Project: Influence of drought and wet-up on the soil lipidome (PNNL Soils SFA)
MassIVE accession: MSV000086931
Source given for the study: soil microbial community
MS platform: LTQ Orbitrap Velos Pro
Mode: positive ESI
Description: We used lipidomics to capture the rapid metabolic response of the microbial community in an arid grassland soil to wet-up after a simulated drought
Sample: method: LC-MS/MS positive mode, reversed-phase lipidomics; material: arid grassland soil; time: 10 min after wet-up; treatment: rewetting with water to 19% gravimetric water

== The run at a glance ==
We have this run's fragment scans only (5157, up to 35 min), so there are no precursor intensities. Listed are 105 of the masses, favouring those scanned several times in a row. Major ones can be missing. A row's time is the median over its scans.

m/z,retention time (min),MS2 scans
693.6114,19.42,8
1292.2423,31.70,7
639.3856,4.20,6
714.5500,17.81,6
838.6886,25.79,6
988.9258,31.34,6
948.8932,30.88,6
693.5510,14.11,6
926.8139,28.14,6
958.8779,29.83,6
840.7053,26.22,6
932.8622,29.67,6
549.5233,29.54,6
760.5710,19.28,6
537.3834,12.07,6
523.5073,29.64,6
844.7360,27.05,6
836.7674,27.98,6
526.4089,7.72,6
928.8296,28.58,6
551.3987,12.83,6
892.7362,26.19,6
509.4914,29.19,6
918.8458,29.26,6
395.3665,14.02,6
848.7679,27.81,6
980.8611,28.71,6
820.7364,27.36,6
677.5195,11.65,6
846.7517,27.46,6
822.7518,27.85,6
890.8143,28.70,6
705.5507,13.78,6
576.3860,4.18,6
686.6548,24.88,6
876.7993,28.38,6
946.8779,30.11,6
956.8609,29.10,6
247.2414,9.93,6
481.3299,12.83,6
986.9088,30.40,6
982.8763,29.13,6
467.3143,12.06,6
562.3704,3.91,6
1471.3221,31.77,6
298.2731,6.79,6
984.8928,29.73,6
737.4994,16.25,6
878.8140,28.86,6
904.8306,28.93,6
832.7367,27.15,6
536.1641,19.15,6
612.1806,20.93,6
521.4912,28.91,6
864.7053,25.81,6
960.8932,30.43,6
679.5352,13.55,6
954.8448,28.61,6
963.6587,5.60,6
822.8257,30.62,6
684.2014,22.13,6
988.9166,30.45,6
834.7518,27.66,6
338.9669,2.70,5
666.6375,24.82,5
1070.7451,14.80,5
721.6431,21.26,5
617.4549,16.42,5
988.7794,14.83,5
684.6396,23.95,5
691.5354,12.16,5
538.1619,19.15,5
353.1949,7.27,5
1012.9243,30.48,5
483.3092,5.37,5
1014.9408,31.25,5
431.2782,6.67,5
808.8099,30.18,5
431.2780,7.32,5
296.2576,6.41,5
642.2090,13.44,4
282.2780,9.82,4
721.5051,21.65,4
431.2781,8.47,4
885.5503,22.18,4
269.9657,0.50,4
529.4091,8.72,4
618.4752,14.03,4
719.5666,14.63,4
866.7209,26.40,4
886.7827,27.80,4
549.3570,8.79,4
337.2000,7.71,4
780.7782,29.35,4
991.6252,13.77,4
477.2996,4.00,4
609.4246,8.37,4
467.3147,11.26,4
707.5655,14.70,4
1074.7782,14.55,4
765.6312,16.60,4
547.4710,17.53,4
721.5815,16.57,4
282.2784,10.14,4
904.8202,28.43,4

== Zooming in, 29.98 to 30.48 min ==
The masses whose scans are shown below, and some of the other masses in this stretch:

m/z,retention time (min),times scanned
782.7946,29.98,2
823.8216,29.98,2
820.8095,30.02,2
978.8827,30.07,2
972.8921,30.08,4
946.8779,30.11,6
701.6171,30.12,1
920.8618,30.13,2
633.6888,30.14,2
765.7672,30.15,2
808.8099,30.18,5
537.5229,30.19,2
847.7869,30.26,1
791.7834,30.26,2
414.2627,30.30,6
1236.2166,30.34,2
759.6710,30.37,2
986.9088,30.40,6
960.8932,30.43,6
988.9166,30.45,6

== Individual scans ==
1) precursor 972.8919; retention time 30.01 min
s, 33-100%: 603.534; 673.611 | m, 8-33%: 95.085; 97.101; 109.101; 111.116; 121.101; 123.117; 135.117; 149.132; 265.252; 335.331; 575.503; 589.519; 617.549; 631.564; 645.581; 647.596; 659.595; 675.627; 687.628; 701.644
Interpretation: Fragments: 673.611 C44H81O4+, 603.534 C39H71O4+, 95.085 C7H11+. Lipid: TG 59:3 (C62H114O6, [M+NH4]+). Sum composition; the individual chains are not resolved.

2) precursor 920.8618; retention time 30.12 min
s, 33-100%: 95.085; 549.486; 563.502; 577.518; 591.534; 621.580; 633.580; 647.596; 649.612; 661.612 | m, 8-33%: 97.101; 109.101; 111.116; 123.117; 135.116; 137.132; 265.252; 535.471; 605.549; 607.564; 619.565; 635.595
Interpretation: Assigned ions: 661.612 C43H81O4+, 649.612 C42H81O4+, 647.596 C42H79O4+, 621.580 C40H77O4+, 577.518 C37H69O4+, 95.085 C7H11+. Lipid: TG 55:1 (C58H110O6, [M+NH4]+).

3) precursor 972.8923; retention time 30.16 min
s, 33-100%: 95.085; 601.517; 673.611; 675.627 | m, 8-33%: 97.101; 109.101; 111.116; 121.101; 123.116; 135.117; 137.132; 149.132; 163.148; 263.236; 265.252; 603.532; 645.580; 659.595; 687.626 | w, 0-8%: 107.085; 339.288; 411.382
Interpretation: Assigned ions: 675.627 C44H83O4+, 673.611 C44H81O4+. Lipid: TG 59:3 (C62H114O6, [M+NH4]+). Only the total of carbons and double bonds is known.

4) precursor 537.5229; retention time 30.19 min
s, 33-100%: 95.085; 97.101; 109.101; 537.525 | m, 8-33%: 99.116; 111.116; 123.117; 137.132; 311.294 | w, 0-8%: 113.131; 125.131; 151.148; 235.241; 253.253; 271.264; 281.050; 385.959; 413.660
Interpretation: Fragment formulas: 123.117 C9H15+, 109.101 C8H13+, 97.101 C7H13+, 95.085 C7H11+. Precursor ion composition C35H69O3+; no structure assigned.

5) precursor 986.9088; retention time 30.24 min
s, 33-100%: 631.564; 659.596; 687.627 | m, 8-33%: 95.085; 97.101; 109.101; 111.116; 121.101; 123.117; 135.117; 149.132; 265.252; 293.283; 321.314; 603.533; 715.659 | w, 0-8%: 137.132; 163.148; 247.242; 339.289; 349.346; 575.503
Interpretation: Assigned product ions: 687.627 C45H83O4+, 659.596 C43H79O4+, 631.564 C41H75O4+, 603.533 C39H71O4+. Level 3: TG 60:3 | C63H116O6 | [M+NH4]+.

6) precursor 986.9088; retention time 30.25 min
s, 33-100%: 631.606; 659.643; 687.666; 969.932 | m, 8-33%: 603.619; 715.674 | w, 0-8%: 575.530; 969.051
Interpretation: Composition C63H120NO6+; not identified further.

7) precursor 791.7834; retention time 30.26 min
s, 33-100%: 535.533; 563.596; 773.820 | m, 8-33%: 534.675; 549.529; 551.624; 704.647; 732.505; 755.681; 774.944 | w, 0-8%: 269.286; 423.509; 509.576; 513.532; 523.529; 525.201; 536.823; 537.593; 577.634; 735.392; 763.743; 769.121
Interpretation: Ion formula probably C52H103O4+. Another ion of the same compound would help confirm this.

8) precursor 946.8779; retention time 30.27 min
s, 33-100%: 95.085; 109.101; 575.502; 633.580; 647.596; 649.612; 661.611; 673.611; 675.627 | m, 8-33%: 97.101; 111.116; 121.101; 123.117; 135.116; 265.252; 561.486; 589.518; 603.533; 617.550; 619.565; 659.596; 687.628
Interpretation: Fragments: 649.612 C42H81O4+, 647.596 C42H79O4+, 575.502 C37H67O4+. Level 3: TG 57:2 | C60H112O6 | [M+NH4]+. Sum composition; the individual chains are not resolved.

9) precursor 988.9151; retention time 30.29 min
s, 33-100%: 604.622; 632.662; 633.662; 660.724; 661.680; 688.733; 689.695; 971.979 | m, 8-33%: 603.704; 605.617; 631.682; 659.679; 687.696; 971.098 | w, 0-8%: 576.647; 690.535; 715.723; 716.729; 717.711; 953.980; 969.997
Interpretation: Ion formula probably C63H120NO6+. The selected precursor is its M+2 isotope peak.

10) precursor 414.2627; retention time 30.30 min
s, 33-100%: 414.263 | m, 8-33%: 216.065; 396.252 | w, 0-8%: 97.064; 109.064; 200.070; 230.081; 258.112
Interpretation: Assigned ions: 396.252 C25H34NO3+, 230.081 C13H12NO3+, 216.065 C12H10NO3+, 109.064 C7H9O+, 97.064 C6H9O+. C25H36NO4+; most likely C25H35NO4 as [M+H]+. No structure assigned.
Possible structures for C25H35NO4 [M+H]+ (probability):
- 0.21 CCC(C)CC(C)CCC1CCCC(c2c(O)c(-c3ccc(O)cc3)c[nH]c2=O)O1
- 0.04 CCC(C)CC(C)CCC1CCCC(c2c(O)c(-c3ccccc3)cn(O)c2=O)O1 (in silico)
- 0.75 none of these

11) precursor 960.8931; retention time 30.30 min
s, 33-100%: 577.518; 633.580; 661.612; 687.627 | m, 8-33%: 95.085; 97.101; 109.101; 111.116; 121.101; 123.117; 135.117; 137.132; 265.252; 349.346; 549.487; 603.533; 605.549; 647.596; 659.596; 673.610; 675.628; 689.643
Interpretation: Fragments: 687.627 C45H83O4+, 661.612 C43H81O4+, 633.580 C41H77O4+, 605.549 C39H73O4+, 577.518 C37H69O4+, 95.085 C7H11+. triacylglycerol; TG 58:2; C61H114O6; [M+NH4]+.

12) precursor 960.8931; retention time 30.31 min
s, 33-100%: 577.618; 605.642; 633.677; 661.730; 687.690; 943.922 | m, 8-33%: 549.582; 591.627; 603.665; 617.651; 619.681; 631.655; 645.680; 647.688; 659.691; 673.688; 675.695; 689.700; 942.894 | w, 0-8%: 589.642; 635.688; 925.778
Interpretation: Ion formula probably C61H118NO6+.

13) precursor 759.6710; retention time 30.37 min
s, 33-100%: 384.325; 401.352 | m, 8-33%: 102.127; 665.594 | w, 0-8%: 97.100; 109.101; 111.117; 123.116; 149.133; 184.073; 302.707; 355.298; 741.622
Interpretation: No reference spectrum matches. Tentative formulas, best first: C44H92N2O5P+ 0.19; C51H87N2O2+ 0.12. Small ions: 111.117 C8H15+, 109.101 C8H13+, 102.127 C6H16N+, 97.100 C7H13+.

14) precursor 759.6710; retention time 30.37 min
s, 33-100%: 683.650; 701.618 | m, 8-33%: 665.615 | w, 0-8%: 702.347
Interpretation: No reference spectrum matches. Tentative formulas, best first: C44H92N2O5P+ 0.16.

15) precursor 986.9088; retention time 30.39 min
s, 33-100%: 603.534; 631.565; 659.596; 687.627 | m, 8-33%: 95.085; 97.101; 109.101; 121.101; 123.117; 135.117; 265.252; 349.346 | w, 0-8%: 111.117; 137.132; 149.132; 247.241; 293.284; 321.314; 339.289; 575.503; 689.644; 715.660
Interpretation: Assigned product ions: 687.627 C45H83O4+, 603.534 C39H71O4+. Lipid: TG 60:3 (C63H116O6, [M+NH4]+).

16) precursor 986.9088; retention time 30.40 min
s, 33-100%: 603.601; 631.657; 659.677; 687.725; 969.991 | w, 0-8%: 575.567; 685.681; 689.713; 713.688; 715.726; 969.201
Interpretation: Ion formula probably C63H120NO6+.

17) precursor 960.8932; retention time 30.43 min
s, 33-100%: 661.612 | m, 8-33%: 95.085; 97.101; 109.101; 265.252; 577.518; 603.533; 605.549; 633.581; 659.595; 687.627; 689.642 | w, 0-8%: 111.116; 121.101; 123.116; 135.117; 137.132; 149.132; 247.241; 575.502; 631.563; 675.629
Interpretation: Assigned product ions: 687.627 C45H83O4+, 661.612 C43H81O4+, 603.533 C39H71O4+. [M+NH4]+ of TG 58:2, C61H114O6 (rule-based lipid annotation). Sum composition; the individual chains are not resolved.

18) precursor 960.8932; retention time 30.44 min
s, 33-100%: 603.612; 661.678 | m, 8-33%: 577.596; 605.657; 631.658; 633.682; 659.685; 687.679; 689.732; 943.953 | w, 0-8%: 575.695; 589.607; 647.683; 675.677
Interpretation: Ion formula probably C61H118NO6+.

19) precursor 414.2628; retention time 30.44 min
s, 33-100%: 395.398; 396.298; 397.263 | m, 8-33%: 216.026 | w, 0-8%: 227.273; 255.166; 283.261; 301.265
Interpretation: Composition C25H36NO4+; not identified further. A better scan would help confirm this. Some main peaks are unassigned, so the spectrum may be mixed.

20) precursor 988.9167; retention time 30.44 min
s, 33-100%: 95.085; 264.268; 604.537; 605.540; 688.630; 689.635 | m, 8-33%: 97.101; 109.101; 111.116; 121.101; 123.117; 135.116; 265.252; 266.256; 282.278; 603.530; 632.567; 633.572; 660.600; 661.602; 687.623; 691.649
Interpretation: Composition C63H120NO6+; not identified further. The selected precursor is its M+2 isotope peak.

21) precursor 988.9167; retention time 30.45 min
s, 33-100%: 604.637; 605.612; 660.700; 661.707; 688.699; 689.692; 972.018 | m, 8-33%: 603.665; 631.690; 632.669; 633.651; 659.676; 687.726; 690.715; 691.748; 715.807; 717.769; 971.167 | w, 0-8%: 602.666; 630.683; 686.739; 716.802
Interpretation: Ion formula probably C63H120NO6+. The selected precursor is its M+2 isotope peak.

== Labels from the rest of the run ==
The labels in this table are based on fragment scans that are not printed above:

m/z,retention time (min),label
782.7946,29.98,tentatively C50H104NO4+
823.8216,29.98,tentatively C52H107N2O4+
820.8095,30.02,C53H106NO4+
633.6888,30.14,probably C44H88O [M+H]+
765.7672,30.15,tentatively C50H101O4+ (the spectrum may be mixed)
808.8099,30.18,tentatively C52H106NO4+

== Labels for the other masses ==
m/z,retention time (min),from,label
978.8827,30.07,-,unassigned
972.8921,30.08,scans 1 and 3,"TG 59:3, C62H114O6 [M+NH4]+"
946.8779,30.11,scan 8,"TG 57:2, C60H112O6 [M+NH4]+"
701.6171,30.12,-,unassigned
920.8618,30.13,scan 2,"TG 55:1, C58H110O6 [M+NH4]+"
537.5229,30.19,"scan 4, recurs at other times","C35H69O3+ (perhaps background, or a peak's tail)"
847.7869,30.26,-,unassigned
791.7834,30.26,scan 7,tentatively C52H103O4+
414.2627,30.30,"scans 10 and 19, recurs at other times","probably C25H35NO4 [M+H]+ (perhaps background, or a peak's tail)"
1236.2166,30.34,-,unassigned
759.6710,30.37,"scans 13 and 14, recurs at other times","unassigned (perhaps background, or a peak's tail)"
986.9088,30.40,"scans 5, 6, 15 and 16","TG 60:3, C63H116O6 [M+NH4]+"
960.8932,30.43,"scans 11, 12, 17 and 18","TG 58:2, C61H114O6 [M+NH4]+"
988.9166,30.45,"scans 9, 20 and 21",perhaps an isotope peak of C63H120NO6+